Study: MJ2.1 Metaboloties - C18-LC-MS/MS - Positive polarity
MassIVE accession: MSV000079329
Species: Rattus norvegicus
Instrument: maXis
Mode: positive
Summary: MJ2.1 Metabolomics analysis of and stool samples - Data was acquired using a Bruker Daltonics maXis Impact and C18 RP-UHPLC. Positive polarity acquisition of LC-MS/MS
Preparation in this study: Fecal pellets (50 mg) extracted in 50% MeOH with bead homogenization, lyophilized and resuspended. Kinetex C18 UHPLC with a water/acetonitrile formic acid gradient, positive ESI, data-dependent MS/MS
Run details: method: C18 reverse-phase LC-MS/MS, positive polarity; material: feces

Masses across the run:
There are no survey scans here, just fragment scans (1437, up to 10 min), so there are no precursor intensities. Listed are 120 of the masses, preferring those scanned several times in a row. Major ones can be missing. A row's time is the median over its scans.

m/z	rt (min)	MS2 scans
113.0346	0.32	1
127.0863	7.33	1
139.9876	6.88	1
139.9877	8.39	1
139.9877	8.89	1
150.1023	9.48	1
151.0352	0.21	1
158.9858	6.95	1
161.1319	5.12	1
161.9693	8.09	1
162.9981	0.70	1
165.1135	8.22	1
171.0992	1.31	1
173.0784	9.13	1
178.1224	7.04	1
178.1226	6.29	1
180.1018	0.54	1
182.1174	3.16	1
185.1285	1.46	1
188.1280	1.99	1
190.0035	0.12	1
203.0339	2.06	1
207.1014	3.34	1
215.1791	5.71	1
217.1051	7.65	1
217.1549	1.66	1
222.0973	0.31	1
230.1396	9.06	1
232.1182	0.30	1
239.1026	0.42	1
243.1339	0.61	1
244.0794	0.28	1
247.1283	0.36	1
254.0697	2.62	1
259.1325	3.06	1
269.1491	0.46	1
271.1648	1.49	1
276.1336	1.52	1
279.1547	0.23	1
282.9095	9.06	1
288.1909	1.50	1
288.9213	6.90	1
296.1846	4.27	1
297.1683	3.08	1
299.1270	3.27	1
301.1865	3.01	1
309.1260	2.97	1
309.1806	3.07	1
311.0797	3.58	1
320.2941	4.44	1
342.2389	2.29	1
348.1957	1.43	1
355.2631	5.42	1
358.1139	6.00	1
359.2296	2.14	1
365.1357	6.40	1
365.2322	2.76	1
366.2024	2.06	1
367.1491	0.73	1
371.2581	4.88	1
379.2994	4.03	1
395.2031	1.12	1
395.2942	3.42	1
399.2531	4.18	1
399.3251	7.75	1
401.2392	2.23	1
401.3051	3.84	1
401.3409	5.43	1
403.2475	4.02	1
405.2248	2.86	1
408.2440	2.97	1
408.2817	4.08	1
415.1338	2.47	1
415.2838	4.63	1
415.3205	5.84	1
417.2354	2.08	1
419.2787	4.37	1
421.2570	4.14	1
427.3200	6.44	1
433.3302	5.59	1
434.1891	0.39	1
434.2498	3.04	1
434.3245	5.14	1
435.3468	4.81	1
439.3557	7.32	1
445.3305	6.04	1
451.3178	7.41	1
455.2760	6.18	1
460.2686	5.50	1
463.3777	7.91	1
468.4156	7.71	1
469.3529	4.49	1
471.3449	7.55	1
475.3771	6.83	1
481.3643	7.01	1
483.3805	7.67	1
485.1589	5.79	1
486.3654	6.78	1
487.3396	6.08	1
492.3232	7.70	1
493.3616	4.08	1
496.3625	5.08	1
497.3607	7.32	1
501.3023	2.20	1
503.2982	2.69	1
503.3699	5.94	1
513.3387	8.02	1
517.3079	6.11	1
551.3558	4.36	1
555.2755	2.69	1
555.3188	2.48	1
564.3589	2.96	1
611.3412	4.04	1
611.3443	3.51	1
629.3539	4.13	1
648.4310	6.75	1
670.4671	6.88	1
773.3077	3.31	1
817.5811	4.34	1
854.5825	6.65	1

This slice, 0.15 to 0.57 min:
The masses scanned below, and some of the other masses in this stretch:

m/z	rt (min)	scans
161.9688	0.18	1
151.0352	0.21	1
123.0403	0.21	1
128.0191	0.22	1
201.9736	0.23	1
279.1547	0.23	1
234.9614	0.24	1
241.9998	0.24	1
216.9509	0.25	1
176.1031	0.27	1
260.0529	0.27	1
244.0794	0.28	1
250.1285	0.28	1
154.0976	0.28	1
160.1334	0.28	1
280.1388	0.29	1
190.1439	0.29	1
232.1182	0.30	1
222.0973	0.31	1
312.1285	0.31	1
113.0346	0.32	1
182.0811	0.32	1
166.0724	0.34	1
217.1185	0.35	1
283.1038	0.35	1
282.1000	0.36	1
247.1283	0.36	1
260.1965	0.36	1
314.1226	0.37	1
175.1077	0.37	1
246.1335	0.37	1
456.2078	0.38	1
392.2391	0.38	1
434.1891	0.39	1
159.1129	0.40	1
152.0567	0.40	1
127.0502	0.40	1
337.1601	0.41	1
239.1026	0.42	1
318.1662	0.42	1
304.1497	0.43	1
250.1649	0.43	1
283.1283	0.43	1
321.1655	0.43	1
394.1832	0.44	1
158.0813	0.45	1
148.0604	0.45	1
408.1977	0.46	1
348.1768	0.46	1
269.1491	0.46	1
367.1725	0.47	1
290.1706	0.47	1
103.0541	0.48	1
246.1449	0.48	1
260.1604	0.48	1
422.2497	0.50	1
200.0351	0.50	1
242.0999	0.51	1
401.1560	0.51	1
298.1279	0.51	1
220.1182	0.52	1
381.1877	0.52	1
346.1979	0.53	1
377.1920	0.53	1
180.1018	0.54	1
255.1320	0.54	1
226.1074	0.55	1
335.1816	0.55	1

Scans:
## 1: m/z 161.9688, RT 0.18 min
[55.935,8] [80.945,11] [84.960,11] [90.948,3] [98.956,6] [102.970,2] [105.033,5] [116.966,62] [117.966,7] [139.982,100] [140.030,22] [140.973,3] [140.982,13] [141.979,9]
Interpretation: Likely inorganic or metal-containing ion. Confidence 0.80.

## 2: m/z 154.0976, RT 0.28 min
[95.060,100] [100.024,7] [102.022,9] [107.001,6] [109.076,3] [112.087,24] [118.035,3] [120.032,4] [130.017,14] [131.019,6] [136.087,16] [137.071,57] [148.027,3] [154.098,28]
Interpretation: Likely N-Acetylhistamine, CC(=O)NCCc1c[nH]cn1 (C7H11N3O, [M+H]+). A better scan would help confirm this. Confidence 0.82.
Chance of each structure for C7H11N3O [M+H]+: N-Acetylhistamine, CC(=O)NCCc1c[nH]cn1, p=0.82; something else, p=0.18
Peak assignments: 95.060 = C5H7N2+ from *CCc1c[nH]cn1; 112.087 = C5H10N3+ loss of C2H2O; 136.087 = C7H10N3+ loss of H2O; 137.071 = C7H9N2O+ loss of NH3; 154.098 = precursor

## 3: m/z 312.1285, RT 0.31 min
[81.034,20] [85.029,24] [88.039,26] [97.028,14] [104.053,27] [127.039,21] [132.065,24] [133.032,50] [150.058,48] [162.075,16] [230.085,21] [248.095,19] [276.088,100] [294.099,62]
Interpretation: Tentative composition C11H22NO9+. A better scan would help confirm this. Some main peaks are unassigned, so the spectrum may be mixed.

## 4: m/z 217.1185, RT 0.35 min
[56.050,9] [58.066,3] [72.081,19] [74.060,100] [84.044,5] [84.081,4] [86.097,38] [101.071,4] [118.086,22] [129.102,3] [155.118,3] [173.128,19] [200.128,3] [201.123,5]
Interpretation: Tentatively H-thr-pro-oh, CC(O)C(N)C(=O)N1CCCC1C(=O)O or a related isomer (C9H16N2O4, [M+H]+). Confidence 0.68. Class: Carboxylic acids and derivatives.
Peak assignments: 56.050 = C3H6N+; 72.081 = C4H10N+; 74.060 = C3H8NO+; 84.044 = C4H6NO+; 84.081 = C5H10N+; 86.097 = C5H12N+; 118.086 = C5H12NO2+ loss of C4H5NO2; 173.128 = C8H17N2O2+ loss of CO2

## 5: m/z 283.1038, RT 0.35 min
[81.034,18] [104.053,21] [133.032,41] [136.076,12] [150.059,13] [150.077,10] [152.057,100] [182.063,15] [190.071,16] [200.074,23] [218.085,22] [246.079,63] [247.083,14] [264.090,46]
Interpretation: Likely formula C10H19NO6S ([M+H]+, ion C10H20NO6S+). What was isolated is the M+1 isotope of that ion. Confidence 0.76.

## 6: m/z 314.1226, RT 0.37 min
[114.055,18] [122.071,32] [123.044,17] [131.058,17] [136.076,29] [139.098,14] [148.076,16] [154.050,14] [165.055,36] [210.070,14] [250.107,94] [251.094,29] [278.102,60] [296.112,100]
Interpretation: Likely formula C14H19NO7 ([M+H]+, ion C14H20NO7+). Confidence 0.97. Class: Carboxylic acids and derivatives.
Chance of each structure for C14H19NO7 [M+H]+: O=C(O)C(Cc1ccc(O)cc1)NCC1(O)OCC(O)C1O (in silico), p=0.13; O=C(O)C(Cc1ccc(O)cc1)NCC(=O)C(O)C(O)CO (in silico), p=0.06; something else, p=0.81
Peak assignments: 114.055 = C5H8NO2+; 123.044 = C7H7O2+; 136.076 = C8H10NO+; 148.076 = C9H10NO+; 154.050 = C7H8NO3+; 165.055 = C9H9O3+; 250.107 = C13H16NO4+ loss of CH2O2 + H2O; 278.102 = C14H16NO5+ loss of 2 H2O; 296.112 = C14H18NO6+ loss of H2O

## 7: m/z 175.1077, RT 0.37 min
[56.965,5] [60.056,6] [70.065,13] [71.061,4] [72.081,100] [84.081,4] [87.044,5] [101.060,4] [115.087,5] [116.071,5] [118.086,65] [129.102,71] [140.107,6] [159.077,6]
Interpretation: Gly-Val, C7H14N2O3, [M+H]+, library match (level 2). SMILES CC(C)C(NC(=O)CN)C(=O)O A positional isomer or stereoisomer could give the same spectrum.
Peak assignments: 70.065 = C4H8N+; 72.081 = C4H10N+ valine immonium; 84.081 = C5H10N+ loss of C2H5NO3; 87.044 = C4H7O2+ loss of C3H8N2O; 115.087 = C5H11N2O+ loss of C2H4O2; 116.071 = C5H10NO2+ from *NC(C(=O)O)C(C)C; 118.086 = C5H12NO2+ from *NC(C(=O)O)C(C)C; 129.102 = C6H13N2O+ loss of CH2O2; 159.077 = C6H11N2O3+ loss of CH4

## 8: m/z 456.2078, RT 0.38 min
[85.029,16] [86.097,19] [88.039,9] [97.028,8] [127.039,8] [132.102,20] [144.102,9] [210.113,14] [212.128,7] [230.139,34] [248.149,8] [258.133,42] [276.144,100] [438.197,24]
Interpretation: Likely formula C18H33NO12 ([M+H]+, ion C18H34NO12+). Confidence 0.98.
Chance of each structure for C18H33NO12 [M+H]+: CC(C)CC(NCC1(O)OCC(O)C(OC2OC(CO)C(O)C(O)C2O)C1O)C(=O)O, p=0.23; CC(C)CC(NCC1(O)OC(CO)C(OC2OC(CO)C(O)C(O)C2O)C1O)C(=O)O, p=0.13; something else, p=0.64
Peak assignments: 85.029 = C4H5O2+; 86.097 = C5H12N+; 88.039 = C3H6NO2+; 97.028 = C5H5O2+; 127.039 = C6H7O3+; 132.102 = C6H14NO2+; 144.102 = C7H14NO2+; 210.113 = C11H16NO3+; 212.128 = C11H18NO3+; 230.139 = C11H20NO4+; 248.149 = C11H22NO5+; 258.133 = C12H20NO5+; 276.144 = C12H22NO6+; 438.197 = C18H32NO11+ loss of H2O

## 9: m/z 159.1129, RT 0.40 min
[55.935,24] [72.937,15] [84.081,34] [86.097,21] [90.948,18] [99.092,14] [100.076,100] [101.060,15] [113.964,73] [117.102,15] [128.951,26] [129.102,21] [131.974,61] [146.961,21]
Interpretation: Likely formula C7H14N2O2 ([M+H]+, ion C7H15N2O2+). Some main peaks are unassigned, so the spectrum may be mixed.

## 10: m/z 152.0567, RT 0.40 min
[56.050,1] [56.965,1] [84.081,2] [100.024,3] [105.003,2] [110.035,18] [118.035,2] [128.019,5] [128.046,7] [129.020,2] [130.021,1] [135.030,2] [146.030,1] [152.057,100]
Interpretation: Ion formula C5H6N5O+; adduct and structure open. A better scan would help confirm this. Confidence 0.98.
Peak assignments: 56.050 = C3H6N+ loss of C2N4O; 110.035 = C4H4N3O+ loss of CH2N2; 135.030 = C5H3N4O+ loss of NH3; 152.057 = precursor

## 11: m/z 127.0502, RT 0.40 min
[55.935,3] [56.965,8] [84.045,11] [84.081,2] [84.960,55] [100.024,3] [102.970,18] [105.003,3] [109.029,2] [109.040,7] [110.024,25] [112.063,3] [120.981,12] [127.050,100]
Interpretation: Likely Thymine, Cc1cnc(O)nc1O (C5H6N2O2, [M+H]+).

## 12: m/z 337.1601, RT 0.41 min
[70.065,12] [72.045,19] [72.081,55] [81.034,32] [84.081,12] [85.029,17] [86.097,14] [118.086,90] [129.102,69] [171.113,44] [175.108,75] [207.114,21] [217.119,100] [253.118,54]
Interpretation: Likely formula C13H24N2O8 ([M+H]+, ion C13H25N2O8+). Confidence 0.98. Class: Carboxylic acids and derivatives.
Chance of each structure for C13H24N2O8 [M+H]+: CC(C)C(NC(=O)CNC1OC(CO)C(O)C(O)C1O)C(=O)O (in silico), p=0.08; CC(C)C(NC(=O)CNC(C=O)C(O)C(O)C(O)CO)C(=O)O (in silico), p=0.03; CC(C)C(NC(=O)CNC1C(O)OC(CO)C(O)C1O)C(=O)O (in silico), p=0.03; something else, p=0.86
Peak assignments: 70.065 = C4H8N+; 72.045 = C3H6NO+; 72.081 = C4H10N+; 81.034 = C5H5O+; 84.081 = C5H10N+; 85.029 = C4H5O2+; 86.097 = C5H12N+; 118.086 = C5H12NO2+; 129.102 = C6H13N2O+; 171.113 = C8H15N2O2+; 175.108 = C7H15N2O3+; 207.114 = C11H15N2O2+; 217.119 = C9H17N2O4+; 253.118 = C12H17N2O4+

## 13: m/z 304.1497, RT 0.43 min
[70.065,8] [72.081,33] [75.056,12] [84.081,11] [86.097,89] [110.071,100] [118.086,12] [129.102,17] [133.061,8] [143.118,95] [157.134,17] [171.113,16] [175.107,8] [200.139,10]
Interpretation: Likely formula C12H21N3O6 ([M+H]+, ion C12H22N3O6+). Confidence 0.89.
Peak assignments: 70.065 = C4H8N+; 72.081 = C4H10N+; 75.056 = C2H7N2O+; 84.081 = C5H10N+; 86.097 = C5H12N+; 110.071 = C5H8N3+; 118.086 = C5H12NO2+; 129.102 = C6H13N2O+; 133.061 = C4H9N2O3+; 143.118 = C7H15N2O+; 157.134 = C8H17N2O+; 171.113 = C8H15N2O2+; 175.107 = C7H15N2O3+; 200.139 = C9H18N3O2+

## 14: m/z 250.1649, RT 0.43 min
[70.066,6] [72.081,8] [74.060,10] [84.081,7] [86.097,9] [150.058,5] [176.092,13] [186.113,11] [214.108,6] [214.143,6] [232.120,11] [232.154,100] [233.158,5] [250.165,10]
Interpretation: Likely formula C11H23NO5 ([M+H]+, ion C11H24NO5+). Confidence 0.96. Class: Organooxygen compounds.
Chance of each structure for C11H23NO5 [M+H]+: 3-[butyl(methyl)amino]-6-(hydroxymethyl)oxane-2,4,5-triol, CCCCN(C)C1C(O)OC(CO)C(O)C1O, p=0.24; 3,4,5,6-tetrahydroxy-2-(pentylamino)hexanal, CCCCCNC(C=O)C(O)C(O)C(O)CO, p=0.11; CCC(C)N(C)C1C(O)OC(CO)C(O)C1O, p=0.04; something else, p=0.61
Peak assignments: 70.066 = C4H8N+; 72.081 = C4H10N+; 74.060 = C3H8NO+; 84.081 = C5H10N+; 86.097 = C5H12N+; 176.092 = C7H14NO4+ loss of C4H10O; 186.113 = C9H16NO3+; 214.143 = C11H20NO3+ loss of 2 H2O; 232.154 = C11H22NO4+ loss of H2O; 250.165 = precursor

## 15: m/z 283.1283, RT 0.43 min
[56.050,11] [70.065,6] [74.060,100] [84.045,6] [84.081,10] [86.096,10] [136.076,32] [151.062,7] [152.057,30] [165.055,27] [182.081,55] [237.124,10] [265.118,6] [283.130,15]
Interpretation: Ion formula C13H19N2O5+; adduct and structure open. Confidence 1.00. Class: Carboxylic acids and derivatives.
Peak assignments: 56.050 = C3H6N+; 70.065 = C4H8N+; 74.060 = C3H8NO+; 84.045 = C4H6NO+; 84.081 = C5H10N+; 86.096 = C5H12N+; 136.076 = C8H10NO+; 165.055 = C9H9O3+; 182.081 = C9H12NO3+; 237.124 = C12H17N2O3+ loss of CH2O2; 265.118 = C13H17N2O4+ loss of H2O; 283.130 = precursor

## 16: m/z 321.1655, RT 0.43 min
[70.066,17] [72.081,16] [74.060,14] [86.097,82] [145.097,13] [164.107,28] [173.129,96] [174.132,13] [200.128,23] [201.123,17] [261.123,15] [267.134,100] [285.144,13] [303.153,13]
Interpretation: Likely formula C13H24N2O7 ([M+H]+, ion C13H25N2O7+). A better scan would help confirm this. Confidence 0.91.
Peak assignments: 70.066 = C4H8N+; 72.081 = C4H10N+; 74.060 = C3H8NO+; 86.097 = C5H12N+; 145.097 = C6H13N2O2+; 164.107 = C10H14NO+; 173.129 = C8H17N2O2+; 200.128 = C10H18NO3+; 201.123 = C9H17N2O3+; 267.134 = C13H19N2O4+ loss of 3 H2O; 285.144 = C13H21N2O5+ loss of 2 H2O

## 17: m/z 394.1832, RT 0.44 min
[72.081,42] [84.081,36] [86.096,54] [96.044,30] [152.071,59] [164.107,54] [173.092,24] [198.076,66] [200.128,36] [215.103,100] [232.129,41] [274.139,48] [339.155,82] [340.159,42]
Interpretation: Fragments with one fitting formula: 173.092 C7H13N2O3+, 164.107 C10H14NO+, 152.071 C8H10NO2+, 96.044 C5H6NO+, 86.096 C5H12N+, 84.081 C5H10N+, 72.081 C4H10N+. No confident formula. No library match.

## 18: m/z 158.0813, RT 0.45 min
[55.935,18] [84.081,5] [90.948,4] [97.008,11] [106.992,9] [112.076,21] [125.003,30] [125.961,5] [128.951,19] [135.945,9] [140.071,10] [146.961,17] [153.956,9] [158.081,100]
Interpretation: Tentative composition C7H12NO3+.

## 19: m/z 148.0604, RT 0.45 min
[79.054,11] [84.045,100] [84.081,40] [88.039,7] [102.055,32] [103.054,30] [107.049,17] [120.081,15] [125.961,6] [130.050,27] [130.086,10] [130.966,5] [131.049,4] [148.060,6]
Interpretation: Likely glutamic acid, NC(CCC(=O)O)C(=O)O (C5H9NO4, [M+H]+). Confidence 0.81.
Chance of each structure for C5H9NO4 [M+H]+: glutamic acid, NC(CCC(=O)O)C(=O)O, p=0.81; something else, p=0.19
Peak assignments: 84.045 = C4H6NO+ loss of CH2O2 + H2O; 88.039 = C3H6NO2+ loss of C2H4O2; 102.055 = C4H8NO2+ loss of CH2O2; 130.050 = C5H8NO3+ loss of H2O; 148.060 = precursor

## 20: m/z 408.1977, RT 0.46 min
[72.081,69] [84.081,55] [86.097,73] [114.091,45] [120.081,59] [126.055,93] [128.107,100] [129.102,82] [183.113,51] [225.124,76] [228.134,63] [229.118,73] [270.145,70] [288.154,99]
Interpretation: Mass differences fit C6H12O6 to 228.134. Fragments with one fitting formula: 129.102 C6H13N2O+, 128.107 C7H14NO+, 126.055 C6H8NO2+, 120.081 C8H10N+, 114.091 C6H12NO+, 86.097 C5H12N+, 84.081 C5H10N+, 72.081 C4H10N+. Candidate ion formulas, none certain: C16H30N3O9+, score 0.48. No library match.

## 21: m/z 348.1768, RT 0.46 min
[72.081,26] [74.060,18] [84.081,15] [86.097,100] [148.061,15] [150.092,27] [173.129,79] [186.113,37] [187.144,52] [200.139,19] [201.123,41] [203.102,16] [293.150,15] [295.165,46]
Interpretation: Likely formula C14H25N3O7 ([M+H]+, ion C14H26N3O7+). Confidence 0.98. Class: Polypeptides.
Peak assignments: 72.081 = C4H10N+; 74.060 = C3H8NO+; 84.081 = C5H10N+; 86.097 = C5H12N+; 148.061 = C5H10NO4+; 150.092 = C9H12NO+; 173.129 = C8H17N2O2+; 186.113 = C9H16NO3+; 187.144 = C9H19N2O2+; 200.139 = C9H18N3O2+; 201.123 = C9H17N2O3+; 203.102 = C8H15N2O4+

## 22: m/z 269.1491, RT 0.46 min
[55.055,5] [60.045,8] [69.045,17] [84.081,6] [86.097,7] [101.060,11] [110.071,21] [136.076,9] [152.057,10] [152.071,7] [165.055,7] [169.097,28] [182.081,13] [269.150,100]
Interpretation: Tentative composition C13H21N2O4+. The call may need more than this one scan. Confidence 0.51.
Peak assignments: 55.055 = C4H7+; 60.045 = C2H6NO+; 69.045 = C3H5N2+; 84.081 = C5H10N+; 86.097 = C5H12N+; 101.060 = C5H9O2+; 136.076 = C8H10NO+; 152.071 = C8H10NO2+; 165.055 = C9H9O3+; 169.097 = C8H13N2O2+; 182.081 = C9H12NO3+ loss of C4H9NO; 269.150 = precursor

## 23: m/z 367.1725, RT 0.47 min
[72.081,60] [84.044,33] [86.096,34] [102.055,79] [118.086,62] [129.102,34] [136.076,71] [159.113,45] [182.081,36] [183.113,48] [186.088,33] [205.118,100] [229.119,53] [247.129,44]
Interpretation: Tentative composition C14H27N2O9+. A better scan would help confirm this. Confidence 0.63.
Peak assignments: 72.081 = C4H10N+; 84.044 = C4H6NO+; 86.096 = C5H12N+; 102.055 = C4H8NO2+; 118.086 = C5H12NO2+; 129.102 = C6H13N2O+; 136.076 = C8H10NO+; 159.113 = C7H15N2O2+; 182.081 = C9H12NO3+; 183.113 = C9H15N2O2+; 205.118 = C8H17N2O4+; 229.119 = C10H17N2O4+; 247.129 = C10H19N2O5+

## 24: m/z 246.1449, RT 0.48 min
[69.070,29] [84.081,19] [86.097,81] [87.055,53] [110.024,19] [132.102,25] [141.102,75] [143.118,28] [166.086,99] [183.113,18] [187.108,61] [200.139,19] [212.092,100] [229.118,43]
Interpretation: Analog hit: aspartylleucine | CC(C)CC(NC(=O)C(N)CC(=O)O)C(=O)O | [M+H]+ | delta -0.9840 | +HN -O. That gives C10H19N3O4 ([M+H]+). The formula is firmer than the structure.
Peak assignments: 69.070 = C5H9+; 84.081 = C5H10N+; 86.097 = C5H12N+; 87.055 = C3H7N2O+; 110.024 = C5H4NO2+; 132.102 = C6H14NO2+; 141.102 = C7H13N2O+; 143.118 = C7H15N2O+; 166.086 = C9H12NO2+; 183.113 = C9H15N2O2+ loss of CH5NO2; 187.108 = C8H15N2O3+ loss of C2H5NO; 200.139 = C9H18N3O2+ loss of CH2O2; 229.118 = C10H17N2O4+ loss of NH3

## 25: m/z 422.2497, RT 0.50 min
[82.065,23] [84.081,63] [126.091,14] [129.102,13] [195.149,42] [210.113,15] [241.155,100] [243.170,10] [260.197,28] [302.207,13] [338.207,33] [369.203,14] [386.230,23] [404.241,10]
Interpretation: Likely formula C18H35N3O8 ([M+H]+, ion C18H36N3O8+). Confidence 0.79.
Peak assignments: 82.065 = C5H8N+; 84.081 = C5H10N+; 126.091 = C7H12NO+; 129.102 = C6H13N2O+; 195.149 = C11H19N2O+; 210.113 = C11H16NO3+; 241.155 = C12H21N2O3+; 243.170 = C12H23N2O3+; 260.197 = C12H26N3O3+; 302.207 = C14H28N3O4+; 338.207 = C17H28N3O4+; 369.203 = C18H29N2O6+ loss of 2 H2O + NH3; 386.230 = C18H32N3O6+ loss of 2 H2O; 404.241 = C18H34N3O7+ loss of H2O

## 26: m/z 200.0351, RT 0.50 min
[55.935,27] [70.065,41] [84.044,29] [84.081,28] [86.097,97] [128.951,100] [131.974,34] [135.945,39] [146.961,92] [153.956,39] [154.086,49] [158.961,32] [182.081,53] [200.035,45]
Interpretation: Likely iron adduct ion: FeC5H12N4O+. Confidence 0.96.

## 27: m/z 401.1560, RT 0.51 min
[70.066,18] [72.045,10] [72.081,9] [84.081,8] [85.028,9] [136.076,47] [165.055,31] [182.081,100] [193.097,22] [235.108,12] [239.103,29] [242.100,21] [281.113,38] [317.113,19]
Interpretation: Likely formula C17H24N2O9 ([M+H]+, ion C17H25N2O9+). Confidence 0.94. Class: Carboxylic acids and derivatives.
Chance of each structure for C17H24N2O9 [M+H]+: O=C(CNC1OC(CO)C(O)C(O)C1O)NC(Cc1ccc(O)cc1)C(=O)O (in silico), p=0.13; NCC(=O)NC(Cc1ccc(OC2OC(CO)C(O)C(O)C2O)cc1)C(=O)O (in silico), p=0.03; something else, p=0.84
Peak assignments: 70.066 = C4H8N+; 72.045 = C3H6NO+; 72.081 = C4H10N+; 84.081 = C5H10N+; 85.028 = C4H5O2+; 136.076 = C8H10NO+; 165.055 = C9H9O3+; 182.081 = C9H12NO3+; 193.097 = C10H13N2O2+; 235.108 = C12H15N2O3+; 239.103 = C11H15N2O4+; 281.113 = C13H17N2O5+; 317.113 = C16H17N2O5+

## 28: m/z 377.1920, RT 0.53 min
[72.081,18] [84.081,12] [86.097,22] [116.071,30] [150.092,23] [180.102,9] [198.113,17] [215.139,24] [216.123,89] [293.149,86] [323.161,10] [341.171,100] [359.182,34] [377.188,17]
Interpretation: Likely formula C16H28N2O8 ([M+H]+, ion C16H29N2O8+). Confidence 0.90.
Chance of each structure for C16H28N2O8 [M+H]+: CC(C)C(NCC(=O)C(O)C(O)C(O)CO)C(=O)N1CCCC1C(=O)O (in silico), p=0.09; CC(C)C(NCC1(O)OC(CO)C(O)C1O)C(=O)N1CCCC1C(=O)O (in silico), p=0.05; something else, p=0.86
Peak assignments: 72.081 = C4H10N+; 84.081 = C5H10N+; 86.097 = C5H12N+; 116.071 = C5H10NO2+; 150.092 = C9H12NO+; 180.102 = C10H14NO2+; 198.113 = C10H16NO3+; 215.139 = C10H19N2O3+; 216.123 = C10H18NO4+; 293.149 = C15H21N2O4+; 323.161 = C16H23N2O5+ loss of 3 H2O; 341.171 = C16H25N2O6+ loss of 2 H2O; 359.182 = C16H27N2O7+ loss of H2O; 377.188 = precursor

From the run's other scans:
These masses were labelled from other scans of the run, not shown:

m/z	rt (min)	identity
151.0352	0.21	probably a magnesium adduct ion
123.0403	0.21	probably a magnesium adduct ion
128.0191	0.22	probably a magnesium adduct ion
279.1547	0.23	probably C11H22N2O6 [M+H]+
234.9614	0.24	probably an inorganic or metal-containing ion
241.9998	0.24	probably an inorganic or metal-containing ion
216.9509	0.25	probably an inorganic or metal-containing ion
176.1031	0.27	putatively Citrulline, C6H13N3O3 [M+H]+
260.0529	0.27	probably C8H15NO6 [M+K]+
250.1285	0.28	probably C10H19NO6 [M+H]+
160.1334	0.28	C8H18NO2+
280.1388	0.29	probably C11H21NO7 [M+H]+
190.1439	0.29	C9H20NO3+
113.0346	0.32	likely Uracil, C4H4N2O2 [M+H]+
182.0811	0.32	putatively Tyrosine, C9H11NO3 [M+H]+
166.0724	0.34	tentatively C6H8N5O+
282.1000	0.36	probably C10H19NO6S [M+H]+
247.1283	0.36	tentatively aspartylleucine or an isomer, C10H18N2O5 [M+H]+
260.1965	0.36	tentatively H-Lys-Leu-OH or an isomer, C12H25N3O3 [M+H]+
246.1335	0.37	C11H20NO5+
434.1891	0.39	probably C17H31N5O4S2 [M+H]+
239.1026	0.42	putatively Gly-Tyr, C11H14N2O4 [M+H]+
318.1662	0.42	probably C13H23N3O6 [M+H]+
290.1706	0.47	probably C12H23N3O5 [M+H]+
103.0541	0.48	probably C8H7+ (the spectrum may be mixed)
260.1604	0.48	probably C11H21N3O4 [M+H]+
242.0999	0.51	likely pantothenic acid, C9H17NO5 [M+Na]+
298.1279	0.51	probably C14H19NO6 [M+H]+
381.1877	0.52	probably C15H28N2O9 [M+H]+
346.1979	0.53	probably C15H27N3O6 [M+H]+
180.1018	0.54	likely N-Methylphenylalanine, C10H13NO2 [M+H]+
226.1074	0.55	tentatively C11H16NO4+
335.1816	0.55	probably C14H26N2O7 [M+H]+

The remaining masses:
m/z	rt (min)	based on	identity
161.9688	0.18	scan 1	probably an inorganic or metal-containing ion
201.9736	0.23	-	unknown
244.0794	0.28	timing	probably [M+Na]+ of the molecule that gives 260.0529 (C8H15NO6)
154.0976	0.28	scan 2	likely N-Acetylhistamine, C7H11N3O [M+H]+
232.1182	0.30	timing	probably [M+H-H2O]+ of the molecule that gives 250.1285 (C10H19NO6)
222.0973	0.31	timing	probably [M+H]+ of the molecule that gives 260.0529 (C8H15NO6)
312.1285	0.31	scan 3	tentatively C11H22NO9+ (the spectrum may be mixed)
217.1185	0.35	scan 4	tentatively H-thr-pro-oh or an isomer, C9H16N2O4 [M+H]+
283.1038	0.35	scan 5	perhaps an isotope peak of C10H20NO6S+
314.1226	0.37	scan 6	probably C14H19NO7 [M+H]+
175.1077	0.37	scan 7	putatively Gly-Val, C7H14N2O3 [M+H]+
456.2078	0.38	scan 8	probably C18H33NO12 [M+H]+
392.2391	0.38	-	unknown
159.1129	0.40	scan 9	probably C7H14N2O2 [M+H]+ (the spectrum may be mixed)
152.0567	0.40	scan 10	probably C5H6N5O+
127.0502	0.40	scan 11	likely Thymine, C5H6N2O2 [M+H]+
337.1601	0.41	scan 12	probably C13H24N2O8 [M+H]+
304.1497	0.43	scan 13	probably C12H21N3O6 [M+H]+
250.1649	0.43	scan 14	probably C11H23NO5 [M+H]+
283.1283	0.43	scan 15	C13H19N2O5+
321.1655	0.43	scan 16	probably C13H24N2O7 [M+H]+
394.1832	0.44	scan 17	unknown
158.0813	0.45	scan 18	tentatively C7H12NO3+
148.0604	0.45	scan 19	likely glutamic acid, C5H9NO4 [M+H]+
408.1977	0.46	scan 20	unknown
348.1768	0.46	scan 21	probably C14H25N3O7 [M+H]+
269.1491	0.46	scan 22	tentatively C13H21N2O4+
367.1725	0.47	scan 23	tentatively C14H27N2O9+
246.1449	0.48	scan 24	probably C10H19N3O4 [M+H]+
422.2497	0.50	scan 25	probably C18H35N3O8 [M+H]+
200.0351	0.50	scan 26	probably an iron adduct ion
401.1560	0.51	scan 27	probably C17H24N2O9 [M+H]+
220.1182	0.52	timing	probably [M+H]+ of the molecule that gives 242.0999 (likely pantothenic acid)
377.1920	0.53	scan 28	probably C16H28N2O8 [M+H]+
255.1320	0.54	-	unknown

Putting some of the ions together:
- At 0.27 min, 3 masses probably come from one molecule, C8H15NO6: 260.0529 [M+K]+, 222.0973 [M+H]+ and 244.0794 [M+Na]+.
- At 0.28 min, 2 masses probably come from one molecule, C10H19NO6: 250.1285 [M+H]+ and 232.1182 [M+H-H2O]+.
- At 0.51 min, 2 masses probably come from one molecule, likely pantothenic acid (C9H17NO5): 242.0999 [M+Na]+ and 220.1182 [M+H]+.